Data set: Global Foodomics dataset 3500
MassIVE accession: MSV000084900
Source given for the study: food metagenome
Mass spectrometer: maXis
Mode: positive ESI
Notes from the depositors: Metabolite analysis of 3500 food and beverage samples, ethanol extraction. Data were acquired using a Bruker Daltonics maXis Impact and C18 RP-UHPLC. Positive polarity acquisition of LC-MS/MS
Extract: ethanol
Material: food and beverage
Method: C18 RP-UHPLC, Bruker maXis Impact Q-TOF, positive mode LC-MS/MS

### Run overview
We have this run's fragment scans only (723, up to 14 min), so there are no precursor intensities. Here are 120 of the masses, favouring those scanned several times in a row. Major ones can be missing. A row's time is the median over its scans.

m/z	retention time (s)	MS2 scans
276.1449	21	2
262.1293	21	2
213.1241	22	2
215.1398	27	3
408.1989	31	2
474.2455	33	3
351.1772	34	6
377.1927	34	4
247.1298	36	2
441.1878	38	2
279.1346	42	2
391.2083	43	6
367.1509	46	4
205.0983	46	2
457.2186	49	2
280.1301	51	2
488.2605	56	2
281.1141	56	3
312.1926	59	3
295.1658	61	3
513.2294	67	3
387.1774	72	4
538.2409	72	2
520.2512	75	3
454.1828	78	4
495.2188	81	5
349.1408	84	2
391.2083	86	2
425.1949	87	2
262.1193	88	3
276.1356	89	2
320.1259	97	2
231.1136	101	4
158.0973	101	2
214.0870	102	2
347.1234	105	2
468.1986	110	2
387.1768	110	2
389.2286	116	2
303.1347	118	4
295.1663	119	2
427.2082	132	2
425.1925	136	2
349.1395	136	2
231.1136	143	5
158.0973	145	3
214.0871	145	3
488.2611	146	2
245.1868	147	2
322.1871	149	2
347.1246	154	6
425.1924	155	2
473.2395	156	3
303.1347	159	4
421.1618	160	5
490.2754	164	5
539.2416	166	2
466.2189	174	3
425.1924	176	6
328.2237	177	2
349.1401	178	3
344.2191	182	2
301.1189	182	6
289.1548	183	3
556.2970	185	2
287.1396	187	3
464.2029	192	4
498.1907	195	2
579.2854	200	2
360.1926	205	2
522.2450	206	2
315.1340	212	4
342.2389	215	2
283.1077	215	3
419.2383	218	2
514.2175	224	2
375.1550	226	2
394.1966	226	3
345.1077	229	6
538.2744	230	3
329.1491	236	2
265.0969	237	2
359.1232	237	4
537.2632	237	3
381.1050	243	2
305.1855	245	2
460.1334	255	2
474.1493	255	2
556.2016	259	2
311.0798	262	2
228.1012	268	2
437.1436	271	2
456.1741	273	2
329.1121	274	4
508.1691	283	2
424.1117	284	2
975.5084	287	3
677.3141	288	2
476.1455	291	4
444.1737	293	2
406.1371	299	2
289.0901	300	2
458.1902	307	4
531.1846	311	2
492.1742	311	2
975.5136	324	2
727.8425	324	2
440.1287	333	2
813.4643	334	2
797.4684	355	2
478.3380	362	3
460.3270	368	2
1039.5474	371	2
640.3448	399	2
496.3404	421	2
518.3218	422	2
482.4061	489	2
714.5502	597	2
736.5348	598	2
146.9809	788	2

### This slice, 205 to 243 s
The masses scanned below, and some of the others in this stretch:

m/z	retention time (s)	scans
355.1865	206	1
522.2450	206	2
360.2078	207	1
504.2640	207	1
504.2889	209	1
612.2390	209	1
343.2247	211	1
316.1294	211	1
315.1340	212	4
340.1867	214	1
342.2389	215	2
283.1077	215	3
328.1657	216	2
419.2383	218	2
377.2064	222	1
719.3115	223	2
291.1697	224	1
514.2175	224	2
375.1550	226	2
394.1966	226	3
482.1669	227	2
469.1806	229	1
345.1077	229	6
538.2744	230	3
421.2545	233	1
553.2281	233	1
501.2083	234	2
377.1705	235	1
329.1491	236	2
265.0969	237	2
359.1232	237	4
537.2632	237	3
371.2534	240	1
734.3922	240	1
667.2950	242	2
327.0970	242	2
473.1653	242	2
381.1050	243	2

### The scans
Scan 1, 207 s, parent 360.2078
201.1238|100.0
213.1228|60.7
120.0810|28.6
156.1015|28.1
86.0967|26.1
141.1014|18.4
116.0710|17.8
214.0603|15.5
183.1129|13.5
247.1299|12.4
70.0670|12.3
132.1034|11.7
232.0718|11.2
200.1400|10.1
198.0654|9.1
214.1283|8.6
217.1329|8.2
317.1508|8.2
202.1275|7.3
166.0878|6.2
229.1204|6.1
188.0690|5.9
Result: Fragments with one fitting formula: 166.0878 C9H12NO2+, 132.1034 C6H14NO2+, 120.0810 C8H10N+, 116.0710 C5H10NO2+, 86.0967 C5H12N+. Often a marker: 120.0810 (phenylalanine immonium), 86.0967 (leucine or isoleucine immonium); isomers are possible.

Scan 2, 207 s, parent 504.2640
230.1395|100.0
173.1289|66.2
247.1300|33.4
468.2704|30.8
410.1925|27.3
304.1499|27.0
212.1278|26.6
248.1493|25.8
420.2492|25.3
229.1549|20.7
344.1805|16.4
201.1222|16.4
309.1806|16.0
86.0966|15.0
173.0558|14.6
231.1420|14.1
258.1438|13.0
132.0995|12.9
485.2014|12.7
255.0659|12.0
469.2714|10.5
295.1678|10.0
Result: Fragments with one fitting formula: 173.0558 C6H9N2O4+, 86.0966 C5H12N+. Often a marker: 86.0966 (leucine or isoleucine immonium); isomers are possible.

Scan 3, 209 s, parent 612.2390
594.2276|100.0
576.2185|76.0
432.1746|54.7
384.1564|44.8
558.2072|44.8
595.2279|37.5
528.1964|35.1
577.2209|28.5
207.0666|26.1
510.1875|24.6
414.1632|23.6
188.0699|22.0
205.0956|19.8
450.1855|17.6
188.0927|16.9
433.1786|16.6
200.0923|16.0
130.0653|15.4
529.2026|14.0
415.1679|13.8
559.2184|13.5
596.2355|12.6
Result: Losses from the precursor: H2O to 594.2276, 2 H2O to 576.2185, 3 H2O to 558.2072, C6H12O6 to 432.1746. Tentative formulas, best first: C31H35FN3O9+ 0.89. The first would be C31H34FN3O9 as [M+H]+. Under C31H35FN3O9+: fragments: 594.2276 C31H33FN3O8+, 576.2185 C31H31FN3O7+, 558.2072 C31H29FN3O6+, 528.1964 C30H27FN3O5+, 200.0923 C9H14NO4+, 188.0927 C8H14NO4+, 130.0653 C9H8N+.

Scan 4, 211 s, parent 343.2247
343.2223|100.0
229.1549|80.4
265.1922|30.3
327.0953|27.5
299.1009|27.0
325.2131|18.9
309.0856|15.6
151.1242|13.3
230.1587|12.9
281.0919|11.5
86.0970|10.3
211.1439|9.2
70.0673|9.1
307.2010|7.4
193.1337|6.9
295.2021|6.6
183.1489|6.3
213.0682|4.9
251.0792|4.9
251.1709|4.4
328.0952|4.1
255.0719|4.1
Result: Tentative composition C17H31N2O5+.
Fragment ions:
  86.0970 C5H12N+
  151.1242 C9H15N2+
  193.1337 C11H17N2O+
  211.1439 C11H19N2O2+
  229.1549 C11H21N2O3+
  265.1922 C15H25N2O2+ (C2H6O3 lost)
  295.2021 C16H27N2O3+ (CH4O2 lost)
  325.2131 C17H29N2O4+ (H2O lost)
  343.2223 precursor

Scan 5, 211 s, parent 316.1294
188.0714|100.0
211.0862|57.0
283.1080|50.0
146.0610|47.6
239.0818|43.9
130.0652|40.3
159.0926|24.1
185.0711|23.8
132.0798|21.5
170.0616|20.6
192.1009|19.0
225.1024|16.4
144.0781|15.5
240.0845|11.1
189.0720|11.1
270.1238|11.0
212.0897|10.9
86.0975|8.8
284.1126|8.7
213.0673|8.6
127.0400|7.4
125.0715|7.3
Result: Tentative composition C16H18N3O4+.
Fragment ions:
  86.0975 C5H12N+
  125.0715 C6H9N2O+
  127.0400 C6H7O3+
  130.0652 C9H8N+
  144.0781 C5H10N3O2+
  146.0610 C9H8NO+
  159.0926 C10H11N2+
  170.0616 C11H8NO+
  185.0711 C11H9N2O+
  188.0714 C11H10NO2+
  211.0862 C10H13NO4+•
  213.0673 C12H9N2O2+
  225.1024 C14H13N2O+ (C2H5NO3 lost)
  239.0818 C14H11N2O2+ (C2H7NO2 lost)
  270.1238 C15H16N3O2+ (CH2O2 lost)
Ranked candidates for C16H17N3O4 [M+H]+:
  PyroGlu-Trp, O=C1CCC(C(=O)NC(Cc2c[nH]c3ccccc23)C(=O)O)N1 21%
  not listed 79%

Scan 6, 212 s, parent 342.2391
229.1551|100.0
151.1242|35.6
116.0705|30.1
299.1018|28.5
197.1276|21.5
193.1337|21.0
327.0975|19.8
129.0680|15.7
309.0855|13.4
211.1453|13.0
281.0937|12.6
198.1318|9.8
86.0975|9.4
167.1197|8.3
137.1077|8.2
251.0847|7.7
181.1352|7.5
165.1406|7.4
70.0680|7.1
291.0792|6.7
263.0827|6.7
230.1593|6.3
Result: C17H32N3O4+; most likely C17H31N3O4 as [M+H]+. No structure assigned.
Fragment ions:
  86.0975 C5H12N+
  116.0705 C5H10NO2+
  137.1077 C8H13N2+
  151.1242 C9H15N2+
  167.1197 C9H15N2O+
  181.1352 C10H17N2O+
  193.1337 C11H17N2O+
  211.1453 C11H19N2O2+
  229.1551 C11H21N2O3+

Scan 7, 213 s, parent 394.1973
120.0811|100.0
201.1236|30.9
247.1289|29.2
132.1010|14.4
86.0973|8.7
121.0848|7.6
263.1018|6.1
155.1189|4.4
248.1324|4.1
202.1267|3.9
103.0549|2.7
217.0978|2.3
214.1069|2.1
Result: C19H28N3O6+; most likely C19H27N3O6 as [M+H]+. No structure assigned.
Fragment ions:
  86.0973 C5H12N+
  120.0811 C8H10N+
  155.1189 C8H15N2O+
  201.1236 C9H17N2O3+
  247.1289 C10H19N2O5+
Ranked candidates for C19H27N3O6 [M+H]+:
  Phe-Asp-Ile, CCC(C)C(NC(=O)C(CC(=O)O)NC(=O)C(N)Cc1ccccc1)C(=O)O 19%
  Phe-Asp-Leu, CC(C)CC(NC(=O)C(CC(=O)O)NC(=O)C(N)Cc1ccccc1)C(=O)O 13%
  not listed 68%

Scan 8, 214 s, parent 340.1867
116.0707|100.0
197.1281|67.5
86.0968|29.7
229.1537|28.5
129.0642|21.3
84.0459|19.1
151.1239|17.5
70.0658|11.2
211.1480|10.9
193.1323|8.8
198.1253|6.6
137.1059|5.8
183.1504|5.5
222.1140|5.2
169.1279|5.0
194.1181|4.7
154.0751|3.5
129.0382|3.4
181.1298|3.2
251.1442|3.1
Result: C16H26N3O5+; most likely C16H25N3O5 as [M+H]+. No structure assigned.
Fragment ions:
  70.0658 C4H8N+
  86.0968 C5H12N+
  116.0707 C5H10NO2+
  151.1239 C9H15N2+
  183.1504 C10H19N2O+
  194.1181 C11H16NO2+
  198.1253 C9H16N3O2+
  222.1140 C12H16NO3+
Ranked candidates for C16H25N3O5 [M+H]+:
  CCC(C)C(NC(=O)C1CCC(=O)N1)C(=O)N1CCCC1C(=O)O 6%
  CC(C)CC(NC(=O)C1CCC(=O)N1)C(=O)N1CCCC1C(=O)O 5%
  not listed 89%

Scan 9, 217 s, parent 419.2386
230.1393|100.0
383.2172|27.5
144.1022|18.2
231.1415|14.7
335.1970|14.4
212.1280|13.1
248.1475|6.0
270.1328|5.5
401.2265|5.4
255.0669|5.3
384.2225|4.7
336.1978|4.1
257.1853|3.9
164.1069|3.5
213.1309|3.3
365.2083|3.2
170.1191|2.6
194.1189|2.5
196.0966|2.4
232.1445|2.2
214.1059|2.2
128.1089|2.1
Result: C19H35N2O8+; most likely C19H34N2O8 as [M+H]+. No structure assigned. Class: Carboxylic acids and derivatives.
Fragment ions:
  144.1022 C7H14NO2+
  212.1280 C11H18NO3+
  230.1393 C11H20NO4+
  335.1970 C18H27N2O4+

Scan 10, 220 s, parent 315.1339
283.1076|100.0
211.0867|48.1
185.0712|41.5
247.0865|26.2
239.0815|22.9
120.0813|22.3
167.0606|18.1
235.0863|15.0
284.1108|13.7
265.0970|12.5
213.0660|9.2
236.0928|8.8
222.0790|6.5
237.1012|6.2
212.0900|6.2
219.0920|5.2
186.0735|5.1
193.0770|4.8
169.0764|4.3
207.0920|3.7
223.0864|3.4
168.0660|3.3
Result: C17H19N2O4+; most likely C17H18N2O4 as [M+H]+. No structure assigned. Class: Harmala alkaloids.
Fragment ions:
  120.0813 C8H10N+
  167.0606 C11H7N2+
  169.0764 C11H9N2+
  185.0712 C11H9N2O+
  193.0770 C13H9N2+
  211.0867 C13H11N2O+
  213.0660 C12H9N2O2+
  219.0920 C15H11N2+
  235.0863 C12H13NO4+•
  236.0928 C12H14NO4+ (C5H5N lost)
  239.0815 C14H11N2O2+ (C3H8O2 lost)
  247.0865 C16H11N2O+
  265.0970 C16H13N2O2+
  283.1076 C16H15N2O3+ (CH4O lost)
Ranked candidates for C17H18N2O4 [M+H]+:
  COC(CC(=O)c1nccc2c1[nH]c1ccccc12)C(O)CO (in silico) 13%
  not listed 87%

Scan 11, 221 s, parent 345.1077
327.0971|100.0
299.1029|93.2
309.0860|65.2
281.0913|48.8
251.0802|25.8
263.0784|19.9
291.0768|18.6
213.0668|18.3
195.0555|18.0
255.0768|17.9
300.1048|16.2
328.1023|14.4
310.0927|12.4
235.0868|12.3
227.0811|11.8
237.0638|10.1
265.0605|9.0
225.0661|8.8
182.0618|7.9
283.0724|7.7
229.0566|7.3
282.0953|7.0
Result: C17H17N2O6+; most likely C17H16N2O6 as [M+H]+. No structure assigned. Class: Harmala alkaloids.
Fragment ions:
  182.0618 C12H8NO+
  195.0555 C12H7N2O+
  213.0668 C12H9N2O2+
  225.0661 C13H9N2O2+
  227.0811 C10H13NO5+•
  235.0868 C15H11N2O+
  237.0638 C11H11NO5+•
  251.0802 C12H13NO5+•
  255.0768 C14H11N2O3+ (C3H6O3 lost)
  265.0605 C15H9N2O3+
  281.0913 C13H15NO6+•
  283.0724 C15H11N2O4+ (C2H6O2 lost)
  291.0768 C17H11N2O3+ (3 H2O lost)
  299.1029 C16H15N2O4+ (CH2O2 lost)

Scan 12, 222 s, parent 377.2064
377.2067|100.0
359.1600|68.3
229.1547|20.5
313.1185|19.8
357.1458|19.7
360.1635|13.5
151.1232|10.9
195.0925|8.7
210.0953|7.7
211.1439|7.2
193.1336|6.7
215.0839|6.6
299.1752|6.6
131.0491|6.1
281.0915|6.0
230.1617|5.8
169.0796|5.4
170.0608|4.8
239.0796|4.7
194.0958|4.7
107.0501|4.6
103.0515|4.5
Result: Fragments with one fitting formula: 151.1232 C9H15N2+, 107.0501 C7H7O+.

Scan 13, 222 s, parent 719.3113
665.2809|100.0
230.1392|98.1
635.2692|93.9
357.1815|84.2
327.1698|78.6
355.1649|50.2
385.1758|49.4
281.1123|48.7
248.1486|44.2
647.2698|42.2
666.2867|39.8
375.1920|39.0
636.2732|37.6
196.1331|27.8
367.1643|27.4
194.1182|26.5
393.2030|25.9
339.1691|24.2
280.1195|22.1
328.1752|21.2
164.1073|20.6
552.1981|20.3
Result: Losses from the precursor: 3 H2O to 665.2809. Tentative formulas, best first: C28H51N2O19+ 0.15.

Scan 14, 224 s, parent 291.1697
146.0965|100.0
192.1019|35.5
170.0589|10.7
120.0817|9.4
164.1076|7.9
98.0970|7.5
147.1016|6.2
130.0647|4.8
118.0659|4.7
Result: C16H23N2O3+; most likely C16H22N2O3 as [M+H]+. No structure assigned.
Fragment ions:
  98.0970 C6H12N+
  118.0659 C8H8N+
  120.0817 C8H10N+
  146.0965 C10H12N+
  164.1076 C10H14NO+
  192.1019 C11H14NO2+ (C5H9NO lost)

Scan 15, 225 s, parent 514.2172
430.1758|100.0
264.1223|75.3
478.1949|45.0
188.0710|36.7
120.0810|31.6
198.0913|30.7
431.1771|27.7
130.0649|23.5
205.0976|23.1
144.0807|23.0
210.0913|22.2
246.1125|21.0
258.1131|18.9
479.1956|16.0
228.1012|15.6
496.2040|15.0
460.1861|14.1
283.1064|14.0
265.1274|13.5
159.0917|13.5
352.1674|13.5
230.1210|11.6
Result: C26H32N3O8+; most likely C26H31N3O8 as [M+H]+. No structure assigned.
Fragment ions:
  120.0810 C8H10N+
  130.0649 C9H8N+
  144.0807 C10H10N+
  159.0917 C10H11N2+
  188.0710 C11H10NO2+
  198.0913 C13H12NO+
  205.0976 C11H13N2O2+
  210.0913 C14H12NO+
  228.1012 C11H16O5+•
  246.1125 C14H16NO3+
  258.1131 C15H16NO3+
  283.1064 C13H17NO6+•
  352.1674 C20H22N3O3+
  460.1861 C23H28N2O8+•
Ranked candidates for C26H31N3O8 [M+H]+:
  O=C(O)C(Cc1c[nH]c2ccccc12)NC(=O)C(Cc1ccccc1)NCC(=O)C(O)C(O)C(O)CO (in silico) 15%
  not listed 85%

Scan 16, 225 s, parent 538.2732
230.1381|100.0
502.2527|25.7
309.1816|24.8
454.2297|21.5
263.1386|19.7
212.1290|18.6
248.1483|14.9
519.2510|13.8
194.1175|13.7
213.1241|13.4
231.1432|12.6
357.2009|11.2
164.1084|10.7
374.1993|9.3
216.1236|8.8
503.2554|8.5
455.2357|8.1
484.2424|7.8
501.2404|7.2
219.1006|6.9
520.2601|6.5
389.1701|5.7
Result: Losses from the precursor: 2 H2O to 502.2527. Fragments with one fitting formula: 164.1084 C10H14NO+.

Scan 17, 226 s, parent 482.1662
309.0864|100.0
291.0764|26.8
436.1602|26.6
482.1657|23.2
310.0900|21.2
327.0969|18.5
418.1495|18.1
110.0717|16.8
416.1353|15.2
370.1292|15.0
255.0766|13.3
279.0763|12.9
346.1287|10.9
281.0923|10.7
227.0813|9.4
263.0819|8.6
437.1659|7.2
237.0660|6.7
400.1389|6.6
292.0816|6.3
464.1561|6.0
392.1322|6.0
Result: C23H24N5O7+; most likely C23H23N5O7 as [M+H]+. No structure assigned.
Fragment ions:
  110.0717 C5H8N3+
  237.0660 C14H9N2O2+
  263.0819 C16H11N2O2+
  327.0969 C12H15N4O7+
  370.1292 C20H20NO6+
  418.1495 C19H22N4O7+•
  464.1561 C23H22N5O6+ (H2O lost)
  482.1657 precursor

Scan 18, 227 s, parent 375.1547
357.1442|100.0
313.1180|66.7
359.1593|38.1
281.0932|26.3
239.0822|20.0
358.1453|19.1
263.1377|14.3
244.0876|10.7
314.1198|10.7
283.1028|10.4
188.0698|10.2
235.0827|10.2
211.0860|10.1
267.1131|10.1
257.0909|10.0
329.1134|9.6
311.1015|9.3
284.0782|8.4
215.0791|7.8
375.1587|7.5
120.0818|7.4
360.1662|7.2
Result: C19H23N2O6+; most likely C19H22N2O6 as [M+H]+. No structure assigned. A better scan would help confirm this.
Fragment ions:
  120.0818 C8H10N+
  211.0860 C10H13NO4+•
  239.0822 C14H11N2O2+
  267.1131 C16H15N2O2+
  281.0932 C16H13N2O3+
  313.1180 C17H17N2O4+ (C2H6O2 lost)
  329.1134 C17H17N2O5+ (C2H6O lost)
  357.1442 C19H21N2O5+ (H2O lost)
  375.1587 precursor

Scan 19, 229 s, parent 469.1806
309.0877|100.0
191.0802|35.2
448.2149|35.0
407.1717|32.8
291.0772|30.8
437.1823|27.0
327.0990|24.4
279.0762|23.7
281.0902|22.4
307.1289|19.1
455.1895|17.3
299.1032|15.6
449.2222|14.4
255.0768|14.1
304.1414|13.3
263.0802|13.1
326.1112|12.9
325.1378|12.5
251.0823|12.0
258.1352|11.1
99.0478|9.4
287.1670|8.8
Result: Tentative composition C21H29N2O10+. A better scan would help confirm this.
Fragment ions:
  251.0823 C15H11N2O2+
  255.0768 C14H11N2O3+
  258.1352 C12H20NO5+
  263.0802 C13H13NO5+•
  279.0762 C13H13NO6+•
  281.0902 C13H15NO6+•
  287.1670 C18H23O3+
  299.1032 C13H17NO7+•
  304.1414 C13H22NO7+
  307.1289 C15H19N2O5+
  309.0877 C14H15NO7+•
  326.1112 C11H20NO10+

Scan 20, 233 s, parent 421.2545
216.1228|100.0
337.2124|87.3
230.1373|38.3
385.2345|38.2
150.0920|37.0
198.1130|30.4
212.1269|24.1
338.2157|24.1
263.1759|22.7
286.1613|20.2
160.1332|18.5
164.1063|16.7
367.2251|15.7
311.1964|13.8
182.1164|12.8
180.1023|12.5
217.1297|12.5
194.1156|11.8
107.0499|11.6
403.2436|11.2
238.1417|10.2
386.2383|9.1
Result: Tentative composition C19H37N2O8+.
Fragment ions:
  107.0499 C7H7O+
  150.0920 C9H12NO+
  160.1332 C8H18NO2+
  180.1023 C10H14NO2+
  198.1130 C10H16NO3+
  311.1964 C16H27N2O4+
  337.2124 C18H29N2O4+
  367.2251 C19H31N2O5+ (3 H2O lost)
  385.2345 C19H33N2O6+ (2 H2O lost)
  403.2436 C19H35N2O7+ (H2O lost)
Ranked candidates for C19H36N2O8 [M+H]+:
  CCOC(=O)C(CC(C)C)NC(=O)C(NCC(=O)C(O)C(O)C(O)CO)C(C)C (in silico) 11%
  not listed 89%

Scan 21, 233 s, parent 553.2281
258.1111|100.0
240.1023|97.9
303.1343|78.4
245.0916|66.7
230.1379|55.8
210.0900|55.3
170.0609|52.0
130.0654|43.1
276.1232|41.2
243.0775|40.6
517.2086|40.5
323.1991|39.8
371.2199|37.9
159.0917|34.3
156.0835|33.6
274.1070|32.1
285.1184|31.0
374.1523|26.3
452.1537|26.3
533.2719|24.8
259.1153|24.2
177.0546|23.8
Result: Tentative composition C25H38NaO12+. A better scan would help confirm this.

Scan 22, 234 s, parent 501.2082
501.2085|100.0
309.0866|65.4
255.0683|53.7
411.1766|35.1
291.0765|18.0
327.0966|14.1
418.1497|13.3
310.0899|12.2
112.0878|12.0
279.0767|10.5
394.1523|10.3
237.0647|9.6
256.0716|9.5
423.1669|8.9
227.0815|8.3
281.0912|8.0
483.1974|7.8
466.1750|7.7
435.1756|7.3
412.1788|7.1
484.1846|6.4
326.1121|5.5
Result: Losses from the precursor: H2O to 483.1974. Tentative formulas, best first: C22H33N2O11+ 0.78. Under C22H33N2O11+: fragment formulas: 484.1846 C22H30NO11+, 483.1974 C22H31N2O10+, 466.1750 C22H28NO10+, 423.1669 C21H27O9+, 411.1766 C19H27N2O8+, 394.1523 C19H24NO8+, 227.0815 C13H11N2O2+.

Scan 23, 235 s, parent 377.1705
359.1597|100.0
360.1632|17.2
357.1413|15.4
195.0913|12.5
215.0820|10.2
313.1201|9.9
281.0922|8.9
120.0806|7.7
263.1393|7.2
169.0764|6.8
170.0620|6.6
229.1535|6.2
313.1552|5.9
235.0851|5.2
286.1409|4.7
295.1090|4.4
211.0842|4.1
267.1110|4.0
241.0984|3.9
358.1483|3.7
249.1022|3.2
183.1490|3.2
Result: C19H25N2O6+; most likely C19H24N2O6 as [M+H]+. No structure assigned.

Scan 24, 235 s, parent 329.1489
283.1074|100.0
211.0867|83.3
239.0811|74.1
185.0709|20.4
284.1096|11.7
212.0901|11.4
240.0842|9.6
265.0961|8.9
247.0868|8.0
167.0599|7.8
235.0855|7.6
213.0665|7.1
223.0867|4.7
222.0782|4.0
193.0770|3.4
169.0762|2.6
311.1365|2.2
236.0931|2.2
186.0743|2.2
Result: C18H21N2O4+; most likely C18H20N2O4 as [M+H]+. No structure assigned.

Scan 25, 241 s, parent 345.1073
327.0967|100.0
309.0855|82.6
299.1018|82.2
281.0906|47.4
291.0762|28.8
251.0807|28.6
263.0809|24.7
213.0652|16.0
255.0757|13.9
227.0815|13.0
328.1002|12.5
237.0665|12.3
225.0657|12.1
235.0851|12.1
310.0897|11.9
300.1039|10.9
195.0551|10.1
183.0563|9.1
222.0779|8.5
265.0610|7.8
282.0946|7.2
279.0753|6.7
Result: C17H17N2O6+; most likely C17H16N2O6 as [M+H]+. No structure assigned.

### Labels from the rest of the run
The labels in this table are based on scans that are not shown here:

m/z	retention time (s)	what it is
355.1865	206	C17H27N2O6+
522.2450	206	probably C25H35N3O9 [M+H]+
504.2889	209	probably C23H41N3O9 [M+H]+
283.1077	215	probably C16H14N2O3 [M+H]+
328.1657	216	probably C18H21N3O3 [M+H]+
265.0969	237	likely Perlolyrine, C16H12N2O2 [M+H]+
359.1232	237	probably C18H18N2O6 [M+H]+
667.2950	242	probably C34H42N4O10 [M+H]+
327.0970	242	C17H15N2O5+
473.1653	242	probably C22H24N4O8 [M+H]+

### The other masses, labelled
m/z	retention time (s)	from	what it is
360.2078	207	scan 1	unlabelled
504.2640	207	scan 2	unlabelled
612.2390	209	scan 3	unlabelled
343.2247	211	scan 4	tentatively C17H31N2O5+
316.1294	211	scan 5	tentatively C16H18N3O4+
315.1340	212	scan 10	probably C17H18N2O4 [M+H]+
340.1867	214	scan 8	probably C16H25N3O5 [M+H]+
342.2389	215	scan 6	probably C17H31N3O4 [M+H]+
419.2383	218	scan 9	probably C19H34N2O8 [M+H]+
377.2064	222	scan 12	unlabelled
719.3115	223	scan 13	unlabelled
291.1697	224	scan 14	probably C16H22N2O3 [M+H]+
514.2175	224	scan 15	probably C26H31N3O8 [M+H]+
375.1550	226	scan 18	probably C19H22N2O6 [M+H]+
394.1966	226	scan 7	probably C19H27N3O6 [M+H]+
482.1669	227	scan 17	probably C23H23N5O7 [M+H]+
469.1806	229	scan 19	tentatively C21H29N2O10+
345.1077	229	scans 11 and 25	probably C17H16N2O6 [M+H]+
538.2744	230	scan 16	unlabelled
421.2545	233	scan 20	tentatively C19H37N2O8+
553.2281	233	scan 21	tentatively C25H38NaO12+
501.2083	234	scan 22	unlabelled
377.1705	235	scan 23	probably C19H24N2O6 [M+H]+
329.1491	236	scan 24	probably C18H20N2O4 [M+H]+
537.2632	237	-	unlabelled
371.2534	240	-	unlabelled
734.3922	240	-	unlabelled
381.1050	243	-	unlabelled